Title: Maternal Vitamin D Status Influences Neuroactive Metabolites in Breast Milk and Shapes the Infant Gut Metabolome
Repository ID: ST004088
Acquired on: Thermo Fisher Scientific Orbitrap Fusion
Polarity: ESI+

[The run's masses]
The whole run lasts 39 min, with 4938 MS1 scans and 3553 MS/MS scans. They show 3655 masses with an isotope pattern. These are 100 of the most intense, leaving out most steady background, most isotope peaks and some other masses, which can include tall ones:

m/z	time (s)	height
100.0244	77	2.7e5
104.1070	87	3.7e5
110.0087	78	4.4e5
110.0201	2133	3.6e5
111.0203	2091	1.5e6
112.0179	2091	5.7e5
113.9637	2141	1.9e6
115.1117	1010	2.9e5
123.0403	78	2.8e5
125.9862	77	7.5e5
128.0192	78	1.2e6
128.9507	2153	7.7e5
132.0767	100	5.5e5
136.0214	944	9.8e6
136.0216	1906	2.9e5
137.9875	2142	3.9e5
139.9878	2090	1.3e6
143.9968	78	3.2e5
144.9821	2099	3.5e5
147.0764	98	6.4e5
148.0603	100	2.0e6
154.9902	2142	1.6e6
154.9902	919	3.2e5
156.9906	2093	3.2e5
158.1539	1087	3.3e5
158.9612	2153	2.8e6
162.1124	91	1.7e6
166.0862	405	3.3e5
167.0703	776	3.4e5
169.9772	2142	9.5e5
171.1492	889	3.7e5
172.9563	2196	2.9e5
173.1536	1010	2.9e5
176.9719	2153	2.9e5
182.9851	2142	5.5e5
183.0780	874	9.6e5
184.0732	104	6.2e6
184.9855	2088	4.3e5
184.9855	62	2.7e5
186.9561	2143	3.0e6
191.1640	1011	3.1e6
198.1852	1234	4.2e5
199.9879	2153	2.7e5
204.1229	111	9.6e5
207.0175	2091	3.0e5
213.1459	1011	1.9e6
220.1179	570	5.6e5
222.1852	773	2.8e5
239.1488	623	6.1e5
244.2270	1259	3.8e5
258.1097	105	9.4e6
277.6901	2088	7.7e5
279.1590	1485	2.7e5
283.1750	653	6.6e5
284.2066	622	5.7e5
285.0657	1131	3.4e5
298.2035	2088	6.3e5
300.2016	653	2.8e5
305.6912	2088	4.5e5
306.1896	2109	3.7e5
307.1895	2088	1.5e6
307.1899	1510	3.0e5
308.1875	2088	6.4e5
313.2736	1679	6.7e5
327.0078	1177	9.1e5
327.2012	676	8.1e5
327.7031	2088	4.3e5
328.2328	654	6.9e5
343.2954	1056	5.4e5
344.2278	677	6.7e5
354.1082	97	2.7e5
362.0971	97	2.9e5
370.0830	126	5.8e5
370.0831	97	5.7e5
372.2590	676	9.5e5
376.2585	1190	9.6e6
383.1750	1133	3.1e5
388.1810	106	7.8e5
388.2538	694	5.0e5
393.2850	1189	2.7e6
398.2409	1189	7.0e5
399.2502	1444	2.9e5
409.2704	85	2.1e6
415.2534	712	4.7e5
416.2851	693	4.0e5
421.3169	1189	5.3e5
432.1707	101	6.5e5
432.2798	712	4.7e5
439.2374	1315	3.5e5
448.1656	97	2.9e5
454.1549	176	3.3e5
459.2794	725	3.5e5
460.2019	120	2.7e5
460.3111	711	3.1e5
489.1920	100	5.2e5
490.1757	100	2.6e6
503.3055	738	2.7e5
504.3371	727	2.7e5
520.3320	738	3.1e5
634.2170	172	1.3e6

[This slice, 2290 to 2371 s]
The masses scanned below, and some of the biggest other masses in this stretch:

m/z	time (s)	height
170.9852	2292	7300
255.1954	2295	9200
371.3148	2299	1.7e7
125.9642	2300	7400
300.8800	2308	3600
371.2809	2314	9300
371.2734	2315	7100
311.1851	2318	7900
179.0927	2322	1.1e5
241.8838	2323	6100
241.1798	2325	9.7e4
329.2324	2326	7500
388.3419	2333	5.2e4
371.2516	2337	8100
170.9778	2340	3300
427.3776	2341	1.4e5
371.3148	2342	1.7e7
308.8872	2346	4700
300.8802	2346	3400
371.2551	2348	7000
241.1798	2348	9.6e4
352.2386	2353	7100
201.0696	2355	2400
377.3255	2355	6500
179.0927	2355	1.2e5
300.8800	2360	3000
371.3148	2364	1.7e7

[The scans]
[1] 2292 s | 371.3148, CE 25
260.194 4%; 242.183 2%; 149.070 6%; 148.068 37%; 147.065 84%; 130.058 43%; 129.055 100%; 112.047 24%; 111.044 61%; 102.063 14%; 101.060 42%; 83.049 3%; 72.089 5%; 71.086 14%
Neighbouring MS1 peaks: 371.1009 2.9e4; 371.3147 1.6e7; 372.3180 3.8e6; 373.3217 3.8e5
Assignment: Level 3: C22H42O4 | [M+H]+ | Di(2-ethylhexyl) adipate or isomer | CCCCC(CC)COC(=O)CCCCC(=O)OCC(CC)CCCC.
Fragment ions: m/z 71.086 C5H11+; m/z 83.049 C5H7O+; m/z 101.060 C5H9O2+; m/z 111.044 C6H7O2+; m/z 129.055 C6H9O3+; m/z 147.065 C6H11O4+

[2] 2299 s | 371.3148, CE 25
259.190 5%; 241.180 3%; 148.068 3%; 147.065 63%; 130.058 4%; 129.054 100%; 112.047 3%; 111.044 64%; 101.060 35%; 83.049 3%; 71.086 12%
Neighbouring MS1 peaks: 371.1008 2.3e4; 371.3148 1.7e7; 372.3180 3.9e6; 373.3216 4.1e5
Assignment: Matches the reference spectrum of Di(2-ethylhexyl) adipate. Formula C22H42O4, ion [M+H]+, structure CCCCC(CC)COC(=O)CCCCC(=O)OCC(CC)CCCC.
Fragment ions: m/z 71.086 C5H11+; m/z 83.049 C5H7O+; m/z 101.060 C5H9O2+; m/z 111.044 C6H7O2+; m/z 129.054 C6H9O3+; m/z 147.065 C6H11O4+; m/z 241.180 C14H25O3+ (*C(=O)CCCCC(=O)OCC(CC)CCCC); m/z 259.190 C14H27O4+ (*OC(=O)CCCCC(=O)OCC(CC)CCCC)

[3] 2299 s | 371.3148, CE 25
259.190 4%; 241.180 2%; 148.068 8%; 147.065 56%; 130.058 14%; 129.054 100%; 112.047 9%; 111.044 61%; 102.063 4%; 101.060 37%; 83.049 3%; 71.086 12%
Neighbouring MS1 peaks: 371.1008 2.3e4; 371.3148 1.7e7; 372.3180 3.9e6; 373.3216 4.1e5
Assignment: Putatively Di(2-ethylhexyl) adipate (C22H42O4, [M+H]+): CCCCC(CC)COC(=O)CCCCC(=O)OCC(CC)CCCC.
Fragment ions: m/z 71.086 C5H11+; m/z 83.049 C5H7O+; m/z 101.060 C5H9O2+; m/z 111.044 C6H7O2+; m/z 129.054 C6H9O3+; m/z 147.065 C6H11O4+; m/z 241.180 C14H25O3+ (*C(=O)CCCCC(=O)OCC(CC)CCCC); m/z 259.190 C14H27O4+ (*OC(=O)CCCCC(=O)OCC(CC)CCCC)

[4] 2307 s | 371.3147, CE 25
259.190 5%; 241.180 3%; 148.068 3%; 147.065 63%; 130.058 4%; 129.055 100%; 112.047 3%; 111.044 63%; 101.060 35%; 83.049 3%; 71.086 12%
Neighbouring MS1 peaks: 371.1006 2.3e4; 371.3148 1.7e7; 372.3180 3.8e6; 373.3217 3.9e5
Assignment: [M+H]+ of Di(2-ethylhexyl) adipate (C22H42O4); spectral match. CCCCC(CC)COC(=O)CCCCC(=O)OCC(CC)CCCC.
Fragment ions: m/z 71.086 C5H11+; m/z 83.049 C5H7O+; m/z 101.060 C5H9O2+; m/z 111.044 C6H7O2+; m/z 129.055 C6H9O3+; m/z 147.065 C6H11O4+; m/z 241.180 C14H25O3+ (*C(=O)CCCCC(=O)OCC(CC)CCCC); m/z 259.190 C14H27O4+ (*OC(=O)CCCCC(=O)OCC(CC)CCCC)

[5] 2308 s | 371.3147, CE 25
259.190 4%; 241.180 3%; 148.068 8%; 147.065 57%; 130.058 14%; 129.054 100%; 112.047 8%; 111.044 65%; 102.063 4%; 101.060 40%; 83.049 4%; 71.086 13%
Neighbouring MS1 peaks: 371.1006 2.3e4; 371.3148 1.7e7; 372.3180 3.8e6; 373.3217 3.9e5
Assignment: Putatively Di(2-ethylhexyl) adipate (C22H42O4, [M+H]+): CCCCC(CC)COC(=O)CCCCC(=O)OCC(CC)CCCC.
Fragment ions: m/z 71.086 C5H11+; m/z 83.049 C5H7O+; m/z 101.060 C5H9O2+; m/z 111.044 C6H7O2+; m/z 129.054 C6H9O3+; m/z 147.065 C6H11O4+; m/z 241.180 C14H25O3+ (*C(=O)CCCCC(=O)OCC(CC)CCCC); m/z 259.190 C14H27O4+ (*OC(=O)CCCCC(=O)OCC(CC)CCCC)

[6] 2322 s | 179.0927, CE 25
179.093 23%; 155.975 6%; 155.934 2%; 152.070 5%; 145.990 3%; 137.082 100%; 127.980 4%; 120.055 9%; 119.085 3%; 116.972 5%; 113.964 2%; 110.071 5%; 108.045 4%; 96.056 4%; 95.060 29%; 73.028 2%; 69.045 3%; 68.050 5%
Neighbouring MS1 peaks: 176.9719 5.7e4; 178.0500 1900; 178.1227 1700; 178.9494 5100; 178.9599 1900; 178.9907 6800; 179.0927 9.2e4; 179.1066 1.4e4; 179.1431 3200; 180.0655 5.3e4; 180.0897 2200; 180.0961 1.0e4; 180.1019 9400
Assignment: Ion formula C8H11N4O+; adduct and structure open. Estimated probability 1.00.
Fragment ions: m/z 68.050 C4H6N+; m/z 95.060 C5H7N2+; m/z 108.045 C6H6NO+; m/z 110.071 C5H8N3+; m/z 120.055 C6H6N3+; m/z 137.082 C6H9N4+; m/z 179.093 precursor

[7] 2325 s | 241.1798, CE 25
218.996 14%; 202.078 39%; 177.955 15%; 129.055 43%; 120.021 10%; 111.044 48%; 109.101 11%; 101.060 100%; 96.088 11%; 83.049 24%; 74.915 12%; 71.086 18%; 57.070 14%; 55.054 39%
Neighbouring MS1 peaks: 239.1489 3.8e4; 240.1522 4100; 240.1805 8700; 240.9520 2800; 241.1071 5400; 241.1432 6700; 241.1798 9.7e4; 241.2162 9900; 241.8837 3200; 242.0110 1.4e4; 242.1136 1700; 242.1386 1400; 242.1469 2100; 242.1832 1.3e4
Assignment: Ion formula C14H25O3+; adduct and structure open. Estimated probability 0.99.
Fragment ions: m/z 55.054 C4H7+; m/z 57.070 C4H9+; m/z 71.086 C5H11+; m/z 83.049 C5H7O+; m/z 101.060 C5H9O2+; m/z 109.101 C8H13+; m/z 111.044 C6H7O2+; m/z 129.055 C6H9O3+

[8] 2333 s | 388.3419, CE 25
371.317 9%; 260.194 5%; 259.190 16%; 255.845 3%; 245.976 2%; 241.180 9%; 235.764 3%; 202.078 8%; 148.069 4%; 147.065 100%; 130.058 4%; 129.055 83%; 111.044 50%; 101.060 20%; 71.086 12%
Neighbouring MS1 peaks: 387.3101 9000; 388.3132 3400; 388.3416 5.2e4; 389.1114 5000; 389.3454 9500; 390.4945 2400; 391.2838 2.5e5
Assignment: Di(2-ethylhexyl) adipate, CCCCC(CC)COC(=O)CCCCC(=O)OCC(CC)CCCC or a close isomer (C22H42O4, [M+NH4]+). Estimated probability 0.93. Likely class: Fatty Acyls.
Possible structures for C22H42O4 [M+NH4]+ (probability): Di(2-ethylhexyl) adipate, CCCCC(CC)COC(=O)CCCCC(=O)OCC(CC)CCCC (0.46); not listed (0.54)
Fragment ions: m/z 71.086 C5H11+; m/z 101.060 C5H9O2+; m/z 111.044 C6H7O2+; m/z 129.055 C6H9O3+; m/z 147.065 C6H11O4+; m/z 259.190 C14H27O4+; m/z 371.317 C22H43O4+

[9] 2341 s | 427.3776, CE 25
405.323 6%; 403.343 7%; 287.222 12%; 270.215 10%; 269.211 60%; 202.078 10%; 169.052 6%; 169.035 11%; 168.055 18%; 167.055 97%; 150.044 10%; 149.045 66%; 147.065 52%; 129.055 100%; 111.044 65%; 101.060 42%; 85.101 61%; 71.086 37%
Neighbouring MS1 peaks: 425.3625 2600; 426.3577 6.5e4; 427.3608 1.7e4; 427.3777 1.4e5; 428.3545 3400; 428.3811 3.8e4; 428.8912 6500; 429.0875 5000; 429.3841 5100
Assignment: Likely formula C26H50O4 ([M+H]+, ion C26H51O4+). Estimated probability 0.98.
Possible structures for C26H50O4 [M+H]+ (probability): bis(8-methylnonyl) hexanedioate, CC(C)CCCCCCCOC(=O)CCCCC(=O)OCCCCCCCC(C)C (0.13); didecyl hexanedioate, CCCCCCCCCCOC(=O)CCCCC(=O)OCCCCCCCCCC (0.05); CC(C)CCCC(C)CCOC(=O)CCCCC(=O)OCCC(C)CCCC(C)C (in silico) (0.04); bis(5-methyl-2-propan-2-ylhexyl) hexanedioate, CC(C)CCC(COC(=O)CCCCC(=O)OCC(CCC(C)C)C(C)C)C(C)C (0.04); bis(2-ethyloctyl) hexanedioate, CCCCCCC(CC)COC(=O)CCCCC(=O)OCC(CC)CCCCCC (0.04); not listed (0.70)
Fragment ions: m/z 71.086 C5H11+; m/z 85.101 C6H13+; m/z 101.060 C5H9O2+; m/z 111.044 C6H7O2+; m/z 129.055 C6H9O3+; m/z 147.065 C6H11O4+; m/z 269.211 C16H29O3+; m/z 287.222 C16H31O4+

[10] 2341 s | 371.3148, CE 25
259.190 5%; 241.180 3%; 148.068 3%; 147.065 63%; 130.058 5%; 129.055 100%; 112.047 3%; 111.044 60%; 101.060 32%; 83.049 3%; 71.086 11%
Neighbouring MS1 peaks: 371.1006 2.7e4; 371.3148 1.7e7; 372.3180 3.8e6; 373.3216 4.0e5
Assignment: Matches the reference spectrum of Di(2-ethylhexyl) adipate. Formula C22H42O4, ion [M+H]+, structure CCCCC(CC)COC(=O)CCCCC(=O)OCC(CC)CCCC.
Fragment ions: m/z 71.086 C5H11+; m/z 83.049 C5H7O+; m/z 101.060 C5H9O2+; m/z 111.044 C6H7O2+; m/z 129.055 C6H9O3+; m/z 147.065 C6H11O4+; m/z 241.180 C14H25O3+ (*C(=O)CCCCC(=O)OCC(CC)CCCC); m/z 259.190 C14H27O4+ (*OC(=O)CCCCC(=O)OCC(CC)CCCC)

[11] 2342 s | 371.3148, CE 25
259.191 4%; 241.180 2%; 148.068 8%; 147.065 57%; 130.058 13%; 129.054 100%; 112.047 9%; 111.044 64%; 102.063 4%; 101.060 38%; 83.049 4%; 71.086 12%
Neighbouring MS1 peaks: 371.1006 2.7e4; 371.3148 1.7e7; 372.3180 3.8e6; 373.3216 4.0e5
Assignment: [M+H]+ of Di(2-ethylhexyl) adipate (C22H42O4); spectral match. CCCCC(CC)COC(=O)CCCCC(=O)OCC(CC)CCCC.
Fragment ions: m/z 71.086 C5H11+; m/z 83.049 C5H7O+; m/z 101.060 C5H9O2+; m/z 111.044 C6H7O2+; m/z 129.054 C6H9O3+; m/z 147.065 C6H11O4+; m/z 241.180 C14H25O3+ (*C(=O)CCCCC(=O)OCC(CC)CCCC); m/z 259.191 C14H27O4+ (*OC(=O)CCCCC(=O)OCC(CC)CCCC)

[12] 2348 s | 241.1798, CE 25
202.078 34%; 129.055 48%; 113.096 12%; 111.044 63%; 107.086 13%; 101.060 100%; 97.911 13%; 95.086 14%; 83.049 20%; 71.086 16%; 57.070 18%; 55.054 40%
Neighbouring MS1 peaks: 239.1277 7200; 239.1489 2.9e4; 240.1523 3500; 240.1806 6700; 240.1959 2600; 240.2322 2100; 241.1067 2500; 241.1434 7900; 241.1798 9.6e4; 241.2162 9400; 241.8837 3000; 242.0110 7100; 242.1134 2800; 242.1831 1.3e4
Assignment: Ion formula C14H25O3+; adduct and structure open. Estimated probability 0.99.
Fragment ions: m/z 55.054 C4H7+; m/z 57.070 C4H9+; m/z 71.086 C5H11+; m/z 83.049 C5H7O+; m/z 95.086 C7H11+; m/z 101.060 C5H9O2+; m/z 107.086 C8H11+; m/z 111.044 C6H7O2+; m/z 113.096 C7H13O+; m/z 129.055 C6H9O3+

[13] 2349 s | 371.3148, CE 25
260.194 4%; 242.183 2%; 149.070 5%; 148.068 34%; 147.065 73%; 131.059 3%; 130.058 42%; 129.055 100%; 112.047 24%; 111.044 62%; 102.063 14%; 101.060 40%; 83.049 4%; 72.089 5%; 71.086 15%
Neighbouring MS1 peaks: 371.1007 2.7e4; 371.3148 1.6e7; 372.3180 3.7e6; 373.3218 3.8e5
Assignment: Tentative: Di(2-ethylhexyl) adipate (C22H42O4, [M+H]+), CCCCC(CC)COC(=O)CCCCC(=O)OCC(CC)CCCC, or a close isomer.
Fragment ions: m/z 71.086 C5H11+; m/z 83.049 C5H7O+; m/z 101.060 C5H9O2+; m/z 111.044 C6H7O2+; m/z 129.055 C6H9O3+; m/z 147.065 C6H11O4+

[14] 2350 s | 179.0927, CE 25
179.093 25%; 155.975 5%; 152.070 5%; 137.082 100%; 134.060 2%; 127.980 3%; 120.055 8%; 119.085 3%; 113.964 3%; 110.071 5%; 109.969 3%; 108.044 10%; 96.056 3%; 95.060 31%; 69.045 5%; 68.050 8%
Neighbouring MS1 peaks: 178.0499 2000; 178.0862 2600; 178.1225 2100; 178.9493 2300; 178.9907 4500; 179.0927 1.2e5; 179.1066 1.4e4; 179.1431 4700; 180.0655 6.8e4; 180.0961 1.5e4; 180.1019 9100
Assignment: Ion formula C8H11N4O+; adduct and structure open. Estimated probability 1.00.
Fragment ions: m/z 68.050 C4H6N+; m/z 69.045 C3H5N2+; m/z 95.060 C5H7N2+; m/z 108.044 C6H6NO+; m/z 110.071 C5H8N3+; m/z 120.055 C6H6N3+; m/z 137.082 C6H9N4+; m/z 179.093 precursor

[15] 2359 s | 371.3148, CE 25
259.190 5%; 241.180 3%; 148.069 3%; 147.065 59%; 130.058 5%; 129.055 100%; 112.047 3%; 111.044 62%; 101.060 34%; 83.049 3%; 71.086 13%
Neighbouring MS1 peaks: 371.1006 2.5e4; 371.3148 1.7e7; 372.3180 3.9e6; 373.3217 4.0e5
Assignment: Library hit: Di(2-ethylhexyl) adipate; C22H42O4; [M+H]+; CCCCC(CC)COC(=O)CCCCC(=O)OCC(CC)CCCC.
Fragment ions: m/z 71.086 C5H11+; m/z 83.049 C5H7O+; m/z 101.060 C5H9O2+; m/z 111.044 C6H7O2+; m/z 129.055 C6H9O3+; m/z 147.065 C6H11O4+; m/z 241.180 C14H25O3+ (*C(=O)CCCCC(=O)OCC(CC)CCCC); m/z 259.190 C14H27O4+ (*OC(=O)CCCCC(=O)OCC(CC)CCCC)

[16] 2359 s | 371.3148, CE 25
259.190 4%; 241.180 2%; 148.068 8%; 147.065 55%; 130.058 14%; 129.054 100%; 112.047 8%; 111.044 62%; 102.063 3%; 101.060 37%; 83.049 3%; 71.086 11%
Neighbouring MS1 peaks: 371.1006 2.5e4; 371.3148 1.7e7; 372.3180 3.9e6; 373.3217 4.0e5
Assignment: Level 2: Di(2-ethylhexyl) adipate | C22H42O4 | [M+H]+ | CCCCC(CC)COC(=O)CCCCC(=O)OCC(CC)CCCC.
Fragment ions: m/z 71.086 C5H11+; m/z 83.049 C5H7O+; m/z 101.060 C5H9O2+; m/z 111.044 C6H7O2+; m/z 129.054 C6H9O3+; m/z 147.065 C6H11O4+; m/z 241.180 C14H25O3+ (*C(=O)CCCCC(=O)OCC(CC)CCCC); m/z 259.190 C14H27O4+ (*OC(=O)CCCCC(=O)OCC(CC)CCCC)

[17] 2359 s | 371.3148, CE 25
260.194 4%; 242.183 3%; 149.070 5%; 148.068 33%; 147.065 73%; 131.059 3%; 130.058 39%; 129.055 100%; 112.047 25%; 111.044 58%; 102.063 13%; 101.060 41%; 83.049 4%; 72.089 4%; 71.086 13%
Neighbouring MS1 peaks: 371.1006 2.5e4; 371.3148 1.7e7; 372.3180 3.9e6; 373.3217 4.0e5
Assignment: [M+H]+ of C22H42O4. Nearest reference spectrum Di(2-ethylhexyl) adipate, CCCCC(CC)COC(=O)CCCCC(=O)OCC(CC)CCCC; the fit is partial, so an isomer is as likely.
Fragment ions: m/z 71.086 C5H11+; m/z 83.049 C5H7O+; m/z 101.060 C5H9O2+; m/z 111.044 C6H7O2+; m/z 129.055 C6H9O3+; m/z 147.065 C6H11O4+

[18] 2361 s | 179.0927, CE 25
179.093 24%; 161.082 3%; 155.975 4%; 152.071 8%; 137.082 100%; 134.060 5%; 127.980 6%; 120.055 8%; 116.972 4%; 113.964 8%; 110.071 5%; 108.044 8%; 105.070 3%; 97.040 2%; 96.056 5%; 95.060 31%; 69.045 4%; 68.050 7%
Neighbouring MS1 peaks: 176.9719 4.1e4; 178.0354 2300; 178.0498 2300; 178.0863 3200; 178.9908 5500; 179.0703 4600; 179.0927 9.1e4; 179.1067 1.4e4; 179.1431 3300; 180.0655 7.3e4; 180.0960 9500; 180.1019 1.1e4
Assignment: Likely formula C8H10N4O ([M+H]+, ion C8H11N4O+). Estimated probability 0.89.
Fragment ions: m/z 68.050 C4H6N+; m/z 95.060 C5H7N2+; m/z 96.056 C4H6N3+; m/z 108.044 C6H6NO+; m/z 110.071 C5H8N3+; m/z 120.055 C6H6N3+; m/z 137.082 C6H9N4+; m/z 179.093 precursor

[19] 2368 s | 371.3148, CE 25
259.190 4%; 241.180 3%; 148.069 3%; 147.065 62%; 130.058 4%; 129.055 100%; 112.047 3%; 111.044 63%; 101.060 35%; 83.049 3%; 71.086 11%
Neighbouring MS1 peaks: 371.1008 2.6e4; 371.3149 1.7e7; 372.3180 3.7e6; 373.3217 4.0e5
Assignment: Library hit: Di(2-ethylhexyl) adipate; C22H42O4; [M+H]+; CCCCC(CC)COC(=O)CCCCC(=O)OCC(CC)CCCC.
Fragment ions: m/z 71.086 C5H11+; m/z 83.049 C5H7O+; m/z 101.060 C5H9O2+; m/z 111.044 C6H7O2+; m/z 129.055 C6H9O3+; m/z 147.065 C6H11O4+; m/z 241.180 C14H25O3+ (*C(=O)CCCCC(=O)OCC(CC)CCCC); m/z 259.190 C14H27O4+ (*OC(=O)CCCCC(=O)OCC(CC)CCCC)

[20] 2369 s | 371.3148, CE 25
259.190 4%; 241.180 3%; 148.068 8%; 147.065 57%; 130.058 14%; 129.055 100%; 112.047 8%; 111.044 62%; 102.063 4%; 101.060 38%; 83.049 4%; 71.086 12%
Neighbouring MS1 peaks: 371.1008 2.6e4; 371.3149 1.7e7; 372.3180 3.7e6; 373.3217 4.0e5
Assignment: Neutral formula C22H42O4 ([M+H]+); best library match Di(2-ethylhexyl) adipate, SMILES CCCCC(CC)COC(=O)CCCCC(=O)OCC(CC)CCCC.
Fragment ions: m/z 71.086 C5H11+; m/z 83.049 C5H7O+; m/z 101.060 C5H9O2+; m/z 111.044 C6H7O2+; m/z 129.055 C6H9O3+; m/z 147.065 C6H11O4+; m/z 241.180 C14H25O3+ (*C(=O)CCCCC(=O)OCC(CC)CCCC); m/z 259.190 C14H27O4+ (*OC(=O)CCCCC(=O)OCC(CC)CCCC)

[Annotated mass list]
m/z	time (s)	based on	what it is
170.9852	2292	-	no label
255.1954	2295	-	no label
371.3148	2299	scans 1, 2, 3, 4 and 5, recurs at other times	putatively Di(2-ethylhexyl) adipate, C22H42O4 [M+H]+, usually a lab contaminant (perhaps background, or a peak's tail)
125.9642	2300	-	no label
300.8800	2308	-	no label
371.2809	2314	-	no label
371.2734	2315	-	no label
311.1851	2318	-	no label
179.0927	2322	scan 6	C8H11N4O+
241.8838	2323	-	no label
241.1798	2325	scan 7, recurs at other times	C14H25O3+ (perhaps background, or a peak's tail)
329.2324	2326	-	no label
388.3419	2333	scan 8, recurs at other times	Di(2-ethylhexyl) adipate or an isomer, C22H42O4 [M+NH4]+, usually a lab contaminant (perhaps background, or a peak's tail)
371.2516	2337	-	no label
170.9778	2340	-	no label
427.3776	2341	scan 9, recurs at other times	probably C26H50O4 [M+H]+ (perhaps background, or a peak's tail)
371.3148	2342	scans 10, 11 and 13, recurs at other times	putatively Di(2-ethylhexyl) adipate, C22H42O4 [M+H]+, usually a lab contaminant (perhaps background, or a peak's tail)
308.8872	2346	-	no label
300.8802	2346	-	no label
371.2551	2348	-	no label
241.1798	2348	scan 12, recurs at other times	C14H25O3+ (perhaps background, or a peak's tail)
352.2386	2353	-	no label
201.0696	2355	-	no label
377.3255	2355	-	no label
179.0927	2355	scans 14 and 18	probably C8H10N4O [M+H]+
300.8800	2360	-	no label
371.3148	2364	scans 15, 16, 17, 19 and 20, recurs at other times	putatively Di(2-ethylhexyl) adipate, C22H42O4 [M+H]+, usually a lab contaminant (perhaps background, or a peak's tail)